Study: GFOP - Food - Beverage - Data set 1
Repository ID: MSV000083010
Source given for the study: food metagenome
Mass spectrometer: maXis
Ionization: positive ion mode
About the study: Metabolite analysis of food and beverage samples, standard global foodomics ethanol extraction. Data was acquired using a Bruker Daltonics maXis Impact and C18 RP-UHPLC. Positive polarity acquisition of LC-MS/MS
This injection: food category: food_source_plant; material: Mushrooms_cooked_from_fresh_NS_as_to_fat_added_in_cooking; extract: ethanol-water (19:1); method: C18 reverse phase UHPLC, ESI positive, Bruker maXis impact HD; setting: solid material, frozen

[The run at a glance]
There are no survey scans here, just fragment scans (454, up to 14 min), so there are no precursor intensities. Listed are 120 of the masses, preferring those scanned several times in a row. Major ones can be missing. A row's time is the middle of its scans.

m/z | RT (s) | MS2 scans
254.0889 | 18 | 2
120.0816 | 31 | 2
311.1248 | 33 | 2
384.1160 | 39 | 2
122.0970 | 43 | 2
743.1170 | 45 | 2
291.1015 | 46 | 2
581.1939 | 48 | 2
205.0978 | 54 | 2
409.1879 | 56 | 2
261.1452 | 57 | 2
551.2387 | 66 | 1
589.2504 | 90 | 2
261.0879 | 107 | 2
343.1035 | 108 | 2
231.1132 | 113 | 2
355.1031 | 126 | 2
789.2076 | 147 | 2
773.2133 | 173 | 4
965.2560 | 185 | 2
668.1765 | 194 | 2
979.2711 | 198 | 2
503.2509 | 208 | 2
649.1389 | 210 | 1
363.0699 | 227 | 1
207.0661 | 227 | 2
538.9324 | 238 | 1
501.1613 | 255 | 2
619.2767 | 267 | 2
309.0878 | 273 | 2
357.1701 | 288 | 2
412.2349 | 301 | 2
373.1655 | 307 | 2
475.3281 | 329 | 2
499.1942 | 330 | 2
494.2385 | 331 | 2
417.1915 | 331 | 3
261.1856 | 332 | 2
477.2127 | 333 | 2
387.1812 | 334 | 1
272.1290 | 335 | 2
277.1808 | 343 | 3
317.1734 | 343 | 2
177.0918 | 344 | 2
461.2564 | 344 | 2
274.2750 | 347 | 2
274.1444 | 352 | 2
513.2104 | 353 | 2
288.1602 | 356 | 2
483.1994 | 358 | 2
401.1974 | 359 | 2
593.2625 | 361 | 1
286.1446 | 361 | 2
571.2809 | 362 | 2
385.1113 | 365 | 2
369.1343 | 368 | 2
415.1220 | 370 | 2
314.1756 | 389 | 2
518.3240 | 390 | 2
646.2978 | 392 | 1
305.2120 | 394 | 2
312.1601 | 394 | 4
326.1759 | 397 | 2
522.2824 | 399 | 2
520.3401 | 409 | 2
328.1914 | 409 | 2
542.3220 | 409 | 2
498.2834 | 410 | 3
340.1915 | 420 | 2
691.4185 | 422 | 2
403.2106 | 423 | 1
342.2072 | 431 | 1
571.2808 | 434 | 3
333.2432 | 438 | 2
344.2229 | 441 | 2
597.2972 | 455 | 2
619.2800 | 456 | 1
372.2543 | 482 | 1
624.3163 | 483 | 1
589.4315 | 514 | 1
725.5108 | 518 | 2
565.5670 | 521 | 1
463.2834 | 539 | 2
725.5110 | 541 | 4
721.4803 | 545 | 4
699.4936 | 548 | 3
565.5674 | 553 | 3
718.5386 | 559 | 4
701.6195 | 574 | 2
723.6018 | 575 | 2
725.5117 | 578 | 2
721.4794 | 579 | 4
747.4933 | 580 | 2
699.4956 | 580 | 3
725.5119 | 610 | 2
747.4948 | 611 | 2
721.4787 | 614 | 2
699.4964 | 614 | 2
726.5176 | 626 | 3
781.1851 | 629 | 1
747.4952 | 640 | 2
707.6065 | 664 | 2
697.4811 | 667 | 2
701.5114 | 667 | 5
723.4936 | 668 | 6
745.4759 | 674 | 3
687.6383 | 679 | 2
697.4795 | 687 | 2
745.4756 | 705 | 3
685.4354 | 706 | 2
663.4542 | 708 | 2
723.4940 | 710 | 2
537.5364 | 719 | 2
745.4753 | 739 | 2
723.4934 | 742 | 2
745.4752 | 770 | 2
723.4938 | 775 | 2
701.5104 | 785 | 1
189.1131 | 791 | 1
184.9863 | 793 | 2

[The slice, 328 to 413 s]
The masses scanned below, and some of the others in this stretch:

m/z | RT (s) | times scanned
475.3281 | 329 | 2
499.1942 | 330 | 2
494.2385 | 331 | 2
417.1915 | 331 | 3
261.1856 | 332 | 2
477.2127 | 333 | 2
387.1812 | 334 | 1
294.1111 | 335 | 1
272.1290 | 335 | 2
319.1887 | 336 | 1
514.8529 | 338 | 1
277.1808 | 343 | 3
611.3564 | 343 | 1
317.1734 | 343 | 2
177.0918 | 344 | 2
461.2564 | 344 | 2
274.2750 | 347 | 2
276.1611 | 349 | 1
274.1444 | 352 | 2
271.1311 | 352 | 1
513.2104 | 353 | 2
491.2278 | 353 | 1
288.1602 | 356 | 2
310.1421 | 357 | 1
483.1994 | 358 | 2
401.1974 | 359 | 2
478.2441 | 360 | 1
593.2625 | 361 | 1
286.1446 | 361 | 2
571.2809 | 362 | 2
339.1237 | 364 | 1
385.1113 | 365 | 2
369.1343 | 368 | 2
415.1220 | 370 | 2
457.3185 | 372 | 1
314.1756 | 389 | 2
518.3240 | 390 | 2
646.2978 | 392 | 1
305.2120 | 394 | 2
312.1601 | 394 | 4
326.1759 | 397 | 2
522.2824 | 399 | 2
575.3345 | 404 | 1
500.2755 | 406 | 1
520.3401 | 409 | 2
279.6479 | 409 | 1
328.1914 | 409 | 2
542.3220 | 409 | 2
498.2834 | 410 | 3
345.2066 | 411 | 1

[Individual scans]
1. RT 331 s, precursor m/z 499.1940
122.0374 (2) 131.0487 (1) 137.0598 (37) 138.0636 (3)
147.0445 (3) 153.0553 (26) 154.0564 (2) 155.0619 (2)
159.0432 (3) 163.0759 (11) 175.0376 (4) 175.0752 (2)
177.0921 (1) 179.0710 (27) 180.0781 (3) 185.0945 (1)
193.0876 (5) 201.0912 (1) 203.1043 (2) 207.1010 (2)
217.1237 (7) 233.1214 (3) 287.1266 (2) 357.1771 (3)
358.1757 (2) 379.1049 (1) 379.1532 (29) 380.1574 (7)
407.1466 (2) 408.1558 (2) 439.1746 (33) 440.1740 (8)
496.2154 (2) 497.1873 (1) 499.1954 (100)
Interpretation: Tentatively COc1cc(CCC(CC(CCc2cc(O)c(O)c(OC)c2)OC(C)=O)OC(C)=O)ccc1O (C25H32O9, [M+Na]+).
Candidates for C25H32O9 [M+Na]+, with the chance of each: COc1cc(CCC(CC(CCc2cc(O)c(O)c(OC)c2)OC(C)=O)OC(C)=O)ccc1O (0.56); other (0.44)
Peak formulas, by exact mass: 137.0598 C8H9O2+; 147.0445 C9H7O2+; 153.0553 C8H9O3+; 159.0432 C8H8NaO2+; 163.0759 C10H11O2+; 175.0376 C8H8NaO3+; 175.0752 C11H11O2+; 179.0710 C10H11O3+; 193.0876 C11H13O3+; 203.1043 C11H16NaO2+; 207.1010 C10H16NaO3+; 217.1237 C14H17O2+; 287.1266 C15H20NaO4+; 379.1532 C21H24NaO5+; 407.1466 C22H24NaO6+ loss of C3H8O3; 439.1746 C23H28NaO7+ loss of C2H4O2; 499.1954 C25H32NaO9+ precursor

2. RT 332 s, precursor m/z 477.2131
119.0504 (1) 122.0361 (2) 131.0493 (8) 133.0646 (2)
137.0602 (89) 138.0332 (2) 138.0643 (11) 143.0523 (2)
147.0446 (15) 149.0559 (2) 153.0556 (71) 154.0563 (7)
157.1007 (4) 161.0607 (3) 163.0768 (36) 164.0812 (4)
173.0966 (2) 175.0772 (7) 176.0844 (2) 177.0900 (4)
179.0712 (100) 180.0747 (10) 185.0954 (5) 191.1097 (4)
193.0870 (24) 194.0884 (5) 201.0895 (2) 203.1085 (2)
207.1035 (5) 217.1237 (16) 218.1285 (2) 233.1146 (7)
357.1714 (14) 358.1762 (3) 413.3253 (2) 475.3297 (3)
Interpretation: Appears at about the same time as scan 1, and together they fit one molecule, C25H32O9, as [M+Na]+ there and [M+H]+ here. That would make the ion C25H33O9+.
Candidates for C25H32O9 [M+H]+, with the chance of each: COc1cc(CCC(CC(CCc2cc(O)c(O)c(OC)c2)OC(C)=O)OC(C)=O)ccc1O (0.46); other (0.54)
Peak formulas, by exact mass: 131.0493 C9H7O+; 137.0602 C8H9O2+; 147.0446 C9H7O2+; 153.0556 C8H9O3+; 163.0768 C10H11O2+; 179.0712 C10H11O3+; 193.0870 C11H13O3+; 207.1035 C12H15O3+; 217.1237 C14H17O2+; 357.1714 C21H25O5+

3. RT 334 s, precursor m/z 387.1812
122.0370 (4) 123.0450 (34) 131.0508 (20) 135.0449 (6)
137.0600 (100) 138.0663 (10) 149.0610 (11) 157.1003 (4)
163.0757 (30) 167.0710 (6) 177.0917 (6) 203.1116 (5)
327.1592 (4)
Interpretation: Composition C22H27O6+; not identified further. Class: Diarylheptanoids.
Candidates, with the chance of each: COc1cc(CCC(C=CCCc2ccc(O)c(O)c2)OC(C)=O)ccc1O as [M+H]+ (in silico) (0.09); COc1cc(CCC(CC(O)CCc2ccc(O)c(O)c2)OC(C)=O)ccc1O as [M+H-H2O]+ (in silico) (0.03); other (0.88)
Peak formulas, by exact mass: 123.0450 C7H7O2+; 135.0449 C8H7O2+; 137.0600 C8H9O2+; 149.0610 C9H9O2+; 163.0757 C10H11O2+; 167.0710 C9H11O3+; 177.0917 C11H13O2+

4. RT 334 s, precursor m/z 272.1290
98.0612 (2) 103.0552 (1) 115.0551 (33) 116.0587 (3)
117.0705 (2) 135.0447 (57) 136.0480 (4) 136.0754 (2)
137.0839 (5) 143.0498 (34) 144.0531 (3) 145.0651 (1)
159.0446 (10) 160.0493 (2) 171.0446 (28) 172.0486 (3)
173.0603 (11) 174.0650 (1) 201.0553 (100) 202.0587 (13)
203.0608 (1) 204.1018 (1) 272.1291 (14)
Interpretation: Putatively Piperyline (C16H17NO3, [M+H]+): O=C(C=CC=Cc1ccc2c(c1)OCO2)N1CCCC1.
Peak formulas, by exact mass: 98.0612 C5H8NO+ from *C(=O)N1CCCC1; 103.0552 C8H7+; 115.0551 C9H7+; 117.0705 C9H9+; 135.0447 C8H7O2+; 136.0754 C8H10NO+; 143.0498 C10H7O+; 145.0651 C10H9O+; 159.0446 C10H7O2+; 171.0446 C11H7O2+; 173.0603 C11H9O2+ from *C=CC=Cc1ccc2c(c1)OCO2; 201.0553 C12H9O3+ from *C(=O)C=CC=Cc1ccc2c(c1)OCO2; 272.1291 C16H18NO3+ precursor

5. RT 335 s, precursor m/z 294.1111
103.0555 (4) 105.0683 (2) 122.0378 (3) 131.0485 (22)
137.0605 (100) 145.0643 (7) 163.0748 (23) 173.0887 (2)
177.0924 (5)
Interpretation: Elutes with scan 4, and the two masses fit one molecule, C16H17NO3, as [M+H]+ there and [M+Na]+ here. Likely Piperyline, O=C(C=CC=Cc1ccc2c(c1)OCO2)N1CCCC1 (C16H17NO3, [M+Na]+). This ion alone may not settle the call.
Peak formulas, by exact mass: 137.0605 C8H9O2+; 177.0924 C11H13O2+

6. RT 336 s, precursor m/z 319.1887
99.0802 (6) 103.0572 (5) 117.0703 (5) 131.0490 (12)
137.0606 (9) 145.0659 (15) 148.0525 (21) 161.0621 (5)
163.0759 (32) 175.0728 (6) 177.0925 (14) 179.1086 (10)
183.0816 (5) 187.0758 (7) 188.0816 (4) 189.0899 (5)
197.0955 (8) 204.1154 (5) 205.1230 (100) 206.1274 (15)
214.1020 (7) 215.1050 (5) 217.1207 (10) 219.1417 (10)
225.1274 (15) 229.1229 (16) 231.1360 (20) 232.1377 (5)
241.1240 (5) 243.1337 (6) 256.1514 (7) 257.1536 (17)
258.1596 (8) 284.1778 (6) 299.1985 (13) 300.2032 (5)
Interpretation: Low-mass fragments fit 117.0703 C9H9+.

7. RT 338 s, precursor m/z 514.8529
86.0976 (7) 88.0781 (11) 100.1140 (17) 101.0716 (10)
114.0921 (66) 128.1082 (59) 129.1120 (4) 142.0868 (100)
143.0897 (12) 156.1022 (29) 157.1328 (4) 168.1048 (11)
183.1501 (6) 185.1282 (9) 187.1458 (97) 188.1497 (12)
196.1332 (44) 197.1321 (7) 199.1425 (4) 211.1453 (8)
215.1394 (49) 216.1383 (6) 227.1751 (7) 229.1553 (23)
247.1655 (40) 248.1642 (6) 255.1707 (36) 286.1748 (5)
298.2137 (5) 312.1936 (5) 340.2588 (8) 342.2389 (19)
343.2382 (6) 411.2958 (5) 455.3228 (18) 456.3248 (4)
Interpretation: Low-mass fragments fit 128.1082 C7H14NO+, 114.0921 C6H12NO+, 101.0716 C4H9N2O+, 86.0976 C5H12N+.

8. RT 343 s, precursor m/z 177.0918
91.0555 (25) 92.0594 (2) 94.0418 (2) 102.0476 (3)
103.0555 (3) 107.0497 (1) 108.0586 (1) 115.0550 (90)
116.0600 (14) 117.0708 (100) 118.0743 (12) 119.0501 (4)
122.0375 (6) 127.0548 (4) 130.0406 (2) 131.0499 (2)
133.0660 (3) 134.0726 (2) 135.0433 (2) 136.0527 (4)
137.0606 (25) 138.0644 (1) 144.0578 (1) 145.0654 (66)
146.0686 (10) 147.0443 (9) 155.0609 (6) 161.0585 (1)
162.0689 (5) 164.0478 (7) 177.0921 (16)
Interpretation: Composition C11H13O2+; not identified further.
Peak formulas, by exact mass: 91.0555 C7H7+ loss of C4H6O2; 115.0550 C9H7+ loss of C2H6O2; 117.0708 C9H9+ loss of C2H4O2; 119.0501 C8H7O+ loss of C3H6O; 127.0548 C10H7+; 137.0606 C8H9O2+ loss of C3H4; 145.0654 C10H9O+ loss of CH4O; 147.0443 C9H7O2+ loss of C2H6; 177.0921 C11H13O2+ precursor

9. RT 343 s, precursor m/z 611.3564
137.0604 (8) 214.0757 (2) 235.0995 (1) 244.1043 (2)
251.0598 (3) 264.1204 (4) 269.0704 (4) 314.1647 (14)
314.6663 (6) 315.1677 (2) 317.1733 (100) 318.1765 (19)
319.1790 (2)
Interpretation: Composition C34H52NaO8+; not identified further.
Peak formulas, by exact mass: 137.0604 C8H9O2+; 317.1733 C17H26NaO4+

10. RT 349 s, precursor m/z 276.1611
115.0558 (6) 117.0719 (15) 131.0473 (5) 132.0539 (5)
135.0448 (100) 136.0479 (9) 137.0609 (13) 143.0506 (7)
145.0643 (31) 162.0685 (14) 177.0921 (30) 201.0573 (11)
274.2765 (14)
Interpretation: Composition C16H22NO3+; not identified further.
Peak formulas, by exact mass: 135.0448 C8H7O2+; 137.0609 C8H9O2+; 143.0506 C10H7O+; 162.0685 C10H10O2+•; 177.0921 C11H13O2+ loss of C5H9NO

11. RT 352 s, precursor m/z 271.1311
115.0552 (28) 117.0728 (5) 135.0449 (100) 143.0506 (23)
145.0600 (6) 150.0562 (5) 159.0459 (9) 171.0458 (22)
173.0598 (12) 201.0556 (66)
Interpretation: Ion formula probably C15H20NaO3+.
Peak formulas, by exact mass: 115.0552 C9H7+; 135.0449 C8H7O2+; 143.0506 C10H7O+; 173.0598 C11H9O2+

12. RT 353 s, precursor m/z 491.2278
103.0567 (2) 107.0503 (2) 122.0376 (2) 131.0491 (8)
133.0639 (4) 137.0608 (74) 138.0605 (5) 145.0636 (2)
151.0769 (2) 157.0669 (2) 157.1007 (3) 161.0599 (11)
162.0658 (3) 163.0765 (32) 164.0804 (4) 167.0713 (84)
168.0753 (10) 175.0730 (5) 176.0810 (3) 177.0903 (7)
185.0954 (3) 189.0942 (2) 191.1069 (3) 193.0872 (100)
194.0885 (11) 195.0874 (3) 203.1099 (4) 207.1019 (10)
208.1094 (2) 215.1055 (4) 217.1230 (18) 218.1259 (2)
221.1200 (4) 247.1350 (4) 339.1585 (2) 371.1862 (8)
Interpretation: Tentatively COc1cc(CCC(CC(CCc2cc(OC)c(O)c(OC)c2)OC(C)=O)OC(C)=O)ccc1O (C26H34O9, [M+H]+).
Candidates for C26H34O9 [M+H]+, with the chance of each: COc1cc(CCC(CC(CCc2cc(OC)c(O)c(OC)c2)OC(C)=O)OC(C)=O)ccc1O (0.67); other (0.33)
Peak formulas, by exact mass: 131.0491 C9H7O+; 137.0608 C8H9O2+; 161.0599 C10H9O2+; 163.0765 C10H11O2+; 167.0713 C9H11O3+; 193.0872 C11H13O3+; 207.1019 C12H15O3+; 217.1230 C14H17O2+; 371.1862 C22H27O5+

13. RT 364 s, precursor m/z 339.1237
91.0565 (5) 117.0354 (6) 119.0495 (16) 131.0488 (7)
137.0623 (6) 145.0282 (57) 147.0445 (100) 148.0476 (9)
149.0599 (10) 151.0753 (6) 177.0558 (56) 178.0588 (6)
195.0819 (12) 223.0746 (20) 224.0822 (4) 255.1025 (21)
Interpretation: [M+H]+, C20H18O5, COc1cc(C=CC(=O)CC(=O)C=Cc2ccc(O)cc2)ccc1O, Demethoxycurcumin [level 2].
Peak formulas, by exact mass: 119.0495 C8H7O+ from *C=Cc1ccc(O)cc1; 131.0488 C9H7O+; 145.0282 C9H5O2+; 147.0445 C9H7O2+ coumaroyl acylium; 149.0599 C9H9O2+; 151.0753 C9H11O2+; 177.0558 C10H9O3+ feruloyl acylium; 195.0819 C14H11O+; 255.1025 C16H15O3+ loss of C4H4O2

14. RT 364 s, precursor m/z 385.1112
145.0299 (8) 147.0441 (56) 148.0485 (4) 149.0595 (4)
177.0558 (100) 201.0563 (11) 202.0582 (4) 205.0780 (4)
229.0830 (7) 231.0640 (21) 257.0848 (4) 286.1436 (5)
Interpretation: No confident match or formula.

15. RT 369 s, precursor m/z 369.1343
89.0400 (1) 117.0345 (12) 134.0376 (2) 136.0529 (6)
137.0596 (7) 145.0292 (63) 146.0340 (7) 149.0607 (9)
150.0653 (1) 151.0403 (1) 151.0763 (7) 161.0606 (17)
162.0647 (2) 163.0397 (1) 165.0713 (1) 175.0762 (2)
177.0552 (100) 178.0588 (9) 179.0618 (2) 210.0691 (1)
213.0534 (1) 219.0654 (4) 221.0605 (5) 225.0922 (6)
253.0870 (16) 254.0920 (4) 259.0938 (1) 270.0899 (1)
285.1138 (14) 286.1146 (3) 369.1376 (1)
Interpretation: [M+H]+, C21H20O6, COc1cc(C=CC(=O)CC(=O)C=Cc2ccc(O)c(OC)c2)ccc1O, curcumin [level 2] Could also be COc1cc(C=CC(=O)C=C(O)C=Cc2ccc(O)c(OC)c2)ccc1O.
Peak formulas, by exact mass: 117.0345 C8H5O+; 137.0596 C8H9O2+; 145.0292 C9H5O2+; 149.0607 C9H9O2+; 151.0403 C8H7O3+; 151.0763 C9H11O2+; 161.0606 C10H9O2+; 163.0397 C9H7O3+; 165.0713 C13H9+; 175.0762 C11H11O2+; 177.0552 C10H9O3+; 219.0654 C12H11O4+; 221.0605 C15H9O2+; 225.0922 C15H13O2+; 253.0870 C16H13O3+; 285.1138 C17H17O4+ loss of C4H4O2; 369.1376 C21H21O6+ precursor

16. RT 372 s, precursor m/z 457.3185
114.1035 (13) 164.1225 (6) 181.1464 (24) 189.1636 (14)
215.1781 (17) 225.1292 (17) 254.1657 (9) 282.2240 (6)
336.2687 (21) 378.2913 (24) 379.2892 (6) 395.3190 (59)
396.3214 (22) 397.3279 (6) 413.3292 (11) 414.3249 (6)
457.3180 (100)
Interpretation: Ion formula probably C26H41N4O3+. This ion alone may not settle the call.
Peak formulas, by exact mass: 114.1035 C5H12N3+; 181.1464 C9H17N4+; 225.1292 C16H17O+; 254.1657 C16H20N3+; 282.2240 C20H28N+; 336.2687 C24H34N+; 378.2913 C25H36N3+ loss of CH5NO3; 395.3190 C25H39N4+ loss of CH2O3; 413.3292 C25H41N4O+ loss of CO2; 457.3180 C26H41N4O3+ precursor

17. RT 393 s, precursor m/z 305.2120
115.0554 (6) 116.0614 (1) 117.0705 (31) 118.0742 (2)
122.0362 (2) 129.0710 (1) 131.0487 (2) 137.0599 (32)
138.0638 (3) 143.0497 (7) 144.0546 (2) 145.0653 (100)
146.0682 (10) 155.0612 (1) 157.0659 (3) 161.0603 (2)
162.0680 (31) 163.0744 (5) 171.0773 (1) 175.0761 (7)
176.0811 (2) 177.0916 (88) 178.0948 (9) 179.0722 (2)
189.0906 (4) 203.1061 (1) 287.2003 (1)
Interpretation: Composition C19H29O3+; not identified further.
Peak formulas, by exact mass: 115.0554 C9H7+; 117.0705 C9H9+; 137.0599 C8H9O2+; 143.0497 C10H7O+; 145.0653 C10H9O+; 162.0680 C10H10O2+•; 175.0761 C11H11O2+; 177.0916 C11H13O2+

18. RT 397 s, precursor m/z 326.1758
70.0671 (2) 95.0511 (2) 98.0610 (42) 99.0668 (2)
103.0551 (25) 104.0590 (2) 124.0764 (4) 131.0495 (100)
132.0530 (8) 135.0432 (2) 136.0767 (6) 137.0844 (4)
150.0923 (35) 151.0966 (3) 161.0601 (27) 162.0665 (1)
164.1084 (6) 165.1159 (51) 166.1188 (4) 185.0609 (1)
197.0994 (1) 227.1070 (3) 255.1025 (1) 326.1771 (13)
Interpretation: Composition C20H24NO3+; not identified further. Class: Benzodioxoles.
Peak formulas, by exact mass: 98.0610 C5H8NO+; 103.0551 C8H7+; 124.0764 C7H10NO+; 131.0495 C9H7O+; 136.0767 C8H10NO+; 150.0923 C9H12NO+; 161.0601 C10H9O2+; 164.1084 C10H14NO+; 165.1159 C10H15NO+•; 326.1771 C20H24NO3+ precursor

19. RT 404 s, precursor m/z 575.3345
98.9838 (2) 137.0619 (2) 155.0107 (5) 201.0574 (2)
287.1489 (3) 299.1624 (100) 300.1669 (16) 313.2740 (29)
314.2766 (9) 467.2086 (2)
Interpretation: Composition C34H48NaO6+; not identified further.
Peak formulas, by exact mass: 299.1624 C17H24NaO3+; 313.2740 C19H37O3+

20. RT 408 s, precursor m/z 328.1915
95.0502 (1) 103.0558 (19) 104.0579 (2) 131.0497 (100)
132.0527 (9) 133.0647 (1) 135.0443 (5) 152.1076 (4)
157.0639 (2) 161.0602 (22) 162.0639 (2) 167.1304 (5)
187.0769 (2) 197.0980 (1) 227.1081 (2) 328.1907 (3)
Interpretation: Composition C20H26NO3+; not identified further.
Peak formulas, by exact mass: 131.0497 C9H7O+; 135.0443 C8H7O2+; 161.0602 C10H9O2+; 328.1907 C20H26NO3+ precursor

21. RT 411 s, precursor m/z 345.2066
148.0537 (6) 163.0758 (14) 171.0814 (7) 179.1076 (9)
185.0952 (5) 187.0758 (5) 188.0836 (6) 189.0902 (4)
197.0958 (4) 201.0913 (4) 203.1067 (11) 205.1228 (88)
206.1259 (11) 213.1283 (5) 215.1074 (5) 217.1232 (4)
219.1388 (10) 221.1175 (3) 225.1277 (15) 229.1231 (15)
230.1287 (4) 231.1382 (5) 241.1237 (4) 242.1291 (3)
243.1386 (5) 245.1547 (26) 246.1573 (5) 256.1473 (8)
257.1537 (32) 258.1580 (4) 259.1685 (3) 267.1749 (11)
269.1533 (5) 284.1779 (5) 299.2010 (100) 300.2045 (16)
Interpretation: Ion C21H29O4+, likely [M+H]+ of C21H28O4; structure open.
Peak formulas, by exact mass: 163.0758 C10H11O2+; 171.0814 C12H11O+; 179.1076 C11H15O2+; 187.0758 C12H11O2+; 201.0913 C13H13O2+; 203.1067 C13H15O2+; 205.1228 C13H17O2+; 213.1283 C15H17O+; 215.1074 C14H15O2+; 217.1232 C14H17O2+; 219.1388 C14H19O2+; 225.1277 C16H17O+; 229.1231 C15H17O2+; 231.1382 C15H19O2+; 243.1386 C16H19O2+; 245.1547 C16H21O2+; 257.1537 C17H21O2+ loss of C4H8O2; 267.1749 C19H23O+ loss of C2H6O3; 299.2010 C20H27O2+ loss of CH2O2

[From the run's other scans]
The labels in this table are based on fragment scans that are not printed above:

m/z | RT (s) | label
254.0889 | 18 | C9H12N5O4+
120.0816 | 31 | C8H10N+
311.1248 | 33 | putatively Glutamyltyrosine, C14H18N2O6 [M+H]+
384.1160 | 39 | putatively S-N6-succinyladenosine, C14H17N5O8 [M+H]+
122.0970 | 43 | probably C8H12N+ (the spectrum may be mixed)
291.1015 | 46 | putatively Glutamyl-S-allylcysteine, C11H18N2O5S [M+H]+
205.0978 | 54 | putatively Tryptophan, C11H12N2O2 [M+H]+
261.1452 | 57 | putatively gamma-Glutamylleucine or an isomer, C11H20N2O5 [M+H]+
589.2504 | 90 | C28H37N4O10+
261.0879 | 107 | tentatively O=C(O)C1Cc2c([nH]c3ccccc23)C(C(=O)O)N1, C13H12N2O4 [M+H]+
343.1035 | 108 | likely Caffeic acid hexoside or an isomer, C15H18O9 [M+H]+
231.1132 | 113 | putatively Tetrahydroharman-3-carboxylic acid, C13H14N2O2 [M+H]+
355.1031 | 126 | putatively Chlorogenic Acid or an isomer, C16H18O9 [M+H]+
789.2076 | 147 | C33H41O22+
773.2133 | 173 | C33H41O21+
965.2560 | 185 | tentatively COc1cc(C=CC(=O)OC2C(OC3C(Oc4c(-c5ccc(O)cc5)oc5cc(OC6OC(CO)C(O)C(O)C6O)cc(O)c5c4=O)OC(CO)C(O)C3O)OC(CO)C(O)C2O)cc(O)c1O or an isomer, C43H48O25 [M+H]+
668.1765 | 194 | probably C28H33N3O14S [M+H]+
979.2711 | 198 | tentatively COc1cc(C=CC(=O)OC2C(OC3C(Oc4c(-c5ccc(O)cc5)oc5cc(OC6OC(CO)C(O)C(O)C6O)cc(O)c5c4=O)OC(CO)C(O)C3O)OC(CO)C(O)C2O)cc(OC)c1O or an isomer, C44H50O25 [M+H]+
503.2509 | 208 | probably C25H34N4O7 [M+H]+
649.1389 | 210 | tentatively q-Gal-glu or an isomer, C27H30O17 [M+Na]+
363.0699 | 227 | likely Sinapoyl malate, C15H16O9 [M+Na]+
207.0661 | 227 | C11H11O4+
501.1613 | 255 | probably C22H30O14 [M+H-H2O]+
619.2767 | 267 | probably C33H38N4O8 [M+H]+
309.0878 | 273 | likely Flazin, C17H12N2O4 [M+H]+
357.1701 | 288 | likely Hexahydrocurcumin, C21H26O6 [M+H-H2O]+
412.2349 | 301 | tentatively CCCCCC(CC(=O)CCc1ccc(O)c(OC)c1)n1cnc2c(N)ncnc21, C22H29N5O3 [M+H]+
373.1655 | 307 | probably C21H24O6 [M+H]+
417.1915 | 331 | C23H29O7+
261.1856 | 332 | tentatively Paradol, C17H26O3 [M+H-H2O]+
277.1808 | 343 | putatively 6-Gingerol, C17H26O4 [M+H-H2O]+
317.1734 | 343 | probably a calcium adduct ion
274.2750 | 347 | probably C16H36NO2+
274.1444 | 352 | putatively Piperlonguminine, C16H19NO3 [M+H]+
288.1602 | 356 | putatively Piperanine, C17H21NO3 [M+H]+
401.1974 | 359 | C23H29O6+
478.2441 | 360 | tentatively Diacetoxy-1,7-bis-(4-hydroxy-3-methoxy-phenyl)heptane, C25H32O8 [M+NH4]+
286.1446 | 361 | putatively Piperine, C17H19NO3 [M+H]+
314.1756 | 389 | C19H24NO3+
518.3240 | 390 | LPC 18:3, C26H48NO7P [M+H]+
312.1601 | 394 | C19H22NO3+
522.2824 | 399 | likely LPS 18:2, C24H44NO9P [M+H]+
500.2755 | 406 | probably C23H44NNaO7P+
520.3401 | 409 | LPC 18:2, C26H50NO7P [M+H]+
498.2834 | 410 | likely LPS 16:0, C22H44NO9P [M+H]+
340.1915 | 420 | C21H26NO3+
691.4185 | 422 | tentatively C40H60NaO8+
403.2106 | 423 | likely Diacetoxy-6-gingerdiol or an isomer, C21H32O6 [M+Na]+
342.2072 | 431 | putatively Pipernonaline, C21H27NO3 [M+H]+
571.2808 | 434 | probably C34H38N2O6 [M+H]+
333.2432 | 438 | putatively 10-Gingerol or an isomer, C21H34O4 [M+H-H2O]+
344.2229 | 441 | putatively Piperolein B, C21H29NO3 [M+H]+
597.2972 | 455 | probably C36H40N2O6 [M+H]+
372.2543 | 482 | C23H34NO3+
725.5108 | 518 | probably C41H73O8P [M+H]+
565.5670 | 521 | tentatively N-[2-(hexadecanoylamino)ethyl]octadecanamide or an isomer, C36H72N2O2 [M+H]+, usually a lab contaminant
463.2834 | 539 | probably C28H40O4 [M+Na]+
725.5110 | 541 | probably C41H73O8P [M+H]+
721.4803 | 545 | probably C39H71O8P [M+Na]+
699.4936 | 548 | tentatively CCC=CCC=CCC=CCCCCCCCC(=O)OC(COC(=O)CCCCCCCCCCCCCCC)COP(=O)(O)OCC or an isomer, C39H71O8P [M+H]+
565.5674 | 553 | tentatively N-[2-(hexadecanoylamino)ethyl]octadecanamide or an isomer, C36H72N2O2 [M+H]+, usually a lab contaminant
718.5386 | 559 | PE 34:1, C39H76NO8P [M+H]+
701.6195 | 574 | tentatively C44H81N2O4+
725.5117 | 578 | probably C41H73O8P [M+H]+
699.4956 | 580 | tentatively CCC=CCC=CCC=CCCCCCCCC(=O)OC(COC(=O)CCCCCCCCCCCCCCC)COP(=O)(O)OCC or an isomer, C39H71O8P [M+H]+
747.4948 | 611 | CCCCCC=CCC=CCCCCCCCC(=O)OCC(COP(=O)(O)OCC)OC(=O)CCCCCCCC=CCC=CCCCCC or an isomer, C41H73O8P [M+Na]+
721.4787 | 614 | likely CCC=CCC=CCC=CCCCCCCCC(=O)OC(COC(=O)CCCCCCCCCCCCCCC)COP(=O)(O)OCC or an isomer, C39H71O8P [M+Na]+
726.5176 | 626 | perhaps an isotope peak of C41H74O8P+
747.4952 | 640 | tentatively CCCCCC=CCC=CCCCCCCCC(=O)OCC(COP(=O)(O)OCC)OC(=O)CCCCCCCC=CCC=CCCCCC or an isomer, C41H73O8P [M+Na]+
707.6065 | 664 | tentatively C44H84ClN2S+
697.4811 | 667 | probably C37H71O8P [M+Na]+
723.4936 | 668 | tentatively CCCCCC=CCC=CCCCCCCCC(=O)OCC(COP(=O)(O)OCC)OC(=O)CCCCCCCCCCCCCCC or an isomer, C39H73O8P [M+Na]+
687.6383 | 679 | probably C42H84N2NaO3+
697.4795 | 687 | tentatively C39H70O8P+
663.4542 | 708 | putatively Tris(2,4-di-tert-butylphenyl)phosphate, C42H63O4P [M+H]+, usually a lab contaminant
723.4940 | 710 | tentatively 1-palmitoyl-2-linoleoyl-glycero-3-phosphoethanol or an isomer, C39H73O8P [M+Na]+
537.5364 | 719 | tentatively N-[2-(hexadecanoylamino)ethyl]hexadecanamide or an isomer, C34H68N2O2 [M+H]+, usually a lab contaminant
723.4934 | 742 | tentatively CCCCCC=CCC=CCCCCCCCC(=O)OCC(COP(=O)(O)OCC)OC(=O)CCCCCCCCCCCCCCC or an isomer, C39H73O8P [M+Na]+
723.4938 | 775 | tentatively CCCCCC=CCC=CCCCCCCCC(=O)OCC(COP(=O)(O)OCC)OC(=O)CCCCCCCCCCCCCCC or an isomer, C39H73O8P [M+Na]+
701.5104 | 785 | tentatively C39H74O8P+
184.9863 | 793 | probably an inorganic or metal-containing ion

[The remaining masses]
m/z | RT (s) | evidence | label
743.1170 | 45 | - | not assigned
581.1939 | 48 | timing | probably [2M+H]+ of the molecule that gives 291.1015 (putatively Glutamyl-S-allylcysteine)
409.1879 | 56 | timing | probably [2M+H]+ of the molecule that gives 205.0978 (putatively Tryptophan)
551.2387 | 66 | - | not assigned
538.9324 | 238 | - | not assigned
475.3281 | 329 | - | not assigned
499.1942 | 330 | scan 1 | tentatively COc1cc(CCC(CC(CCc2cc(O)c(O)c(OC)c2)OC(C)=O)OC(C)=O)ccc1O, C25H32O9 [M+Na]+
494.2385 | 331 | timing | probably [M+NH4]+ of the molecule that gives 499.1942 (C25H32O9)
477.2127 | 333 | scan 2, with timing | probably [M+H]+ of the molecule that gives 499.1942 (C25H32O9)
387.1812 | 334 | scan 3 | C22H27O6+
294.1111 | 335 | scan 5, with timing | probably [M+Na]+ of the molecule that gives 272.1290 (putatively Piperyline)
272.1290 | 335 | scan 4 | putatively Piperyline, C16H17NO3 [M+H]+
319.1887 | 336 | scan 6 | not assigned
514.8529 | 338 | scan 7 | not assigned
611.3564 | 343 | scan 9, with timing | probably [2M+Na]+ of the molecule that gives 277.1808 (putatively 6-Gingerol)
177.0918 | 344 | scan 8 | C11H13O2+
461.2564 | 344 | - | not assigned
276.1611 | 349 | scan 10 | C16H22NO3+
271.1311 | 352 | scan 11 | tentatively C15H20NaO3+
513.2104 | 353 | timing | probably [M+Na]+ of the molecule that gives 491.2278 (C26H34O9)
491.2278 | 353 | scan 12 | tentatively COc1cc(CCC(CC(CCc2cc(OC)c(O)c(OC)c2)OC(C)=O)OC(C)=O)ccc1O, C26H34O9 [M+H]+
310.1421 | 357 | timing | probably [M+Na]+ of the molecule that gives 288.1602 (putatively Piperanine)
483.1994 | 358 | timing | probably [M+Na]+ of the molecule that gives 478.2441 (C25H32O8)
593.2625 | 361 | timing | probably [2M+Na]+ of the molecule that gives 286.1446 (putatively Piperine)
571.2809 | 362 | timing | probably [2M+H]+ of the molecule that gives 286.1446 (putatively Piperine)
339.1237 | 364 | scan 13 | putatively Demethoxycurcumin, C20H18O5 [M+H]+
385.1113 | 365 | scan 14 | not assigned
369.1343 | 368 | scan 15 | putatively curcumin or an isomer, C21H20O6 [M+H]+
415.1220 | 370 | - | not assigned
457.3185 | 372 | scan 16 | tentatively C26H41N4O3+
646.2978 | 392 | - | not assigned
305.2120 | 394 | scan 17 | C19H29O3+
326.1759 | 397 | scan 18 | C20H24NO3+
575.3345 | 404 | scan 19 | C34H48NaO6+
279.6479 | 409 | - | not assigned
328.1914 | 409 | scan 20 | C20H26NO3+
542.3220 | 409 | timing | probably [M+Na]+ of the molecule that gives 520.3401 (LPC 18:2)
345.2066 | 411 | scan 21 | probably C21H28O4 [M+H]+
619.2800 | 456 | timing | probably [M+Na]+ of the molecule that gives 597.2972 (C36H40N2O6)
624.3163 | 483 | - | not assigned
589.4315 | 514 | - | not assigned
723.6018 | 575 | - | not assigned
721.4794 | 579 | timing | probably [M+Na]+ of the molecule that gives 699.4956 (C39H71O8P)
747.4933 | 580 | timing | probably [M+Na]+ of the molecule that gives 725.5117 (C41H73O8P)
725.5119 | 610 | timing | probably [M+H]+ of the molecule that gives 747.4948 (C41H73O8P)
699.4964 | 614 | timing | probably [M+H]+ of the molecule that gives 721.4787 (C39H71O8P)
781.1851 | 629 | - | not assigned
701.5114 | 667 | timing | probably [M+H]+ of the molecule that gives 723.4936 (C39H73O8P)
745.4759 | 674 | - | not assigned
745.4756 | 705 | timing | probably [M+2Na-H]+ of the molecule that gives 723.4940 (C39H73O8P)
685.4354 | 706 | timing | probably [M+Na]+ of the molecule that gives 663.4542 (putatively Tris(2,4-di-tert-butylphenyl)phosphate), usually a lab contaminant
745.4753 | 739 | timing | probably [M+2Na-H]+ of the molecule that gives 723.4934 (C39H73O8P)
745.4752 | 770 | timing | probably [M+2Na-H]+ of the molecule that gives 723.4938 (C39H73O8P)
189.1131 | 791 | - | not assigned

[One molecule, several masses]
- At 46 s, 2 masses probably come from one molecule, putatively Glutamyl-S-allylcysteine (C11H18N2O5S): 291.1015 [M+H]+ and 581.1939 [2M+H]+.
- At 54 s, 2 masses probably come from one molecule, putatively Tryptophan (C11H12N2O2): 205.0978 [M+H]+ and 409.1879 [2M+H]+.
- At 330 s, 3 masses probably come from one molecule, tentatively COc1cc(CCC(CC(CCc2cc(O)c(O)c(OC)c2)OC(C)=O)OC(C)=O)ccc1O (C25H32O9): 499.1942 [M+Na]+, 477.2127 [M+H]+ and 494.2385 [M+NH4]+.
- At 335 s, 2 masses probably come from one molecule, putatively Piperyline (C16H17NO3): 272.1290 [M+H]+ and 294.1111 [M+Na]+.
- At 343 s, 2 masses probably come from one molecule, putatively 6-Gingerol (C17H26O4): 277.1808 [M+H-H2O]+ and 611.3564 [2M+Na]+.
- At 353 s, 2 masses probably come from one molecule, tentatively COc1cc(CCC(CC(CCc2cc(OC)c(O)c(OC)c2)OC(C)=O)OC(C)=O)ccc1O (C26H34O9): 491.2278 [M+H]+ and 513.2104 [M+Na]+.
- At 356 s, 2 masses probably come from one molecule, putatively Piperanine (C17H21NO3): 288.1602 [M+H]+ and 310.1421 [M+Na]+.
- At 360 s, 2 masses probably come from one molecule, tentatively Diacetoxy-1,7-bis-(4-hydroxy-3-methoxy-phenyl)heptane (C25H32O8): 478.2441 [M+NH4]+ and 483.1994 [M+Na]+.
- At 361 s, 3 masses probably come from one molecule, putatively Piperine (C17H19NO3): 286.1446 [M+H]+, 571.2809 [2M+H]+ and 593.2625 [2M+Na]+.
- At 409 s, 2 masses probably come from one molecule, LPC 18:2 (C26H50NO7P): 520.3401 [M+H]+ and 542.3220 [M+Na]+.
- At 455 s, 2 masses probably come from one molecule, C36H40N2O6: 597.2972 [M+H]+ and 619.2800 [M+Na]+.
- At 578 s, 2 masses probably come from one molecule, C41H73O8P: 725.5117 [M+H]+ and 747.4933 [M+Na]+.
- At 580 s, 2 masses probably come from one molecule, tentatively CCC=CCC=CCC=CCCCCCCCC(=O)OC(COC(=O)CCCCCCCCCCCCCCC)COP(=O)(O)OCC or an isomer (C39H71O8P): 699.4956 [M+H]+ and 721.4794 [M+Na]+.
- At 611 s, 2 masses probably come from one molecule, CCCCCC=CCC=CCCCCCCCC(=O)OCC(COP(=O)(O)OCC)OC(=O)CCCCCCCC=CCC=CCCCCC or an isomer (C41H73O8P): 747.4948 [M+Na]+ and 725.5119 [M+H]+.
- At 614 s, 2 masses probably come from one molecule, likely CCC=CCC=CCC=CCCCCCCCC(=O)OC(COC(=O)CCCCCCCCCCCCCCC)COP(=O)(O)OCC or an isomer (C39H71O8P): 721.4787 [M+Na]+ and 699.4964 [M+H]+.
- At 668 s, 2 masses probably come from one molecule, tentatively CCCCCC=CCC=CCCCCCCCC(=O)OCC(COP(=O)(O)OCC)OC(=O)CCCCCCCCCCCCCCC or an isomer (C39H73O8P): 723.4936 [M+Na]+ and 701.5114 [M+H]+.
- At 708 s, 2 masses probably come from one molecule, putatively Tris(2,4-di-tert-butylphenyl)phosphate (C42H63O4P), usually a lab contaminant: 663.4542 [M+H]+ and 685.4354 [M+Na]+.
- At 710 s, 2 masses probably come from one molecule, tentatively 1-palmitoyl-2-linoleoyl-glycero-3-phosphoethanol or an isomer (C39H73O8P): 723.4940 [M+Na]+ and 745.4756 [M+2Na-H]+.
- At 742 s, 2 masses probably come from one molecule, tentatively CCCCCC=CCC=CCCCCCCCC(=O)OCC(COP(=O)(O)OCC)OC(=O)CCCCCCCCCCCCCCC or an isomer (C39H73O8P): 723.4934 [M+Na]+ and 745.4753 [M+2Na-H]+.
- At 775 s, 2 masses probably come from one molecule, tentatively CCCCCC=CCC=CCCCCCCCC(=O)OCC(COP(=O)(O)OCC)OC(=O)CCCCCCCCCCCCCCC or an isomer (C39H73O8P): 723.4938 [M+Na]+ and 745.4752 [M+2Na-H]+.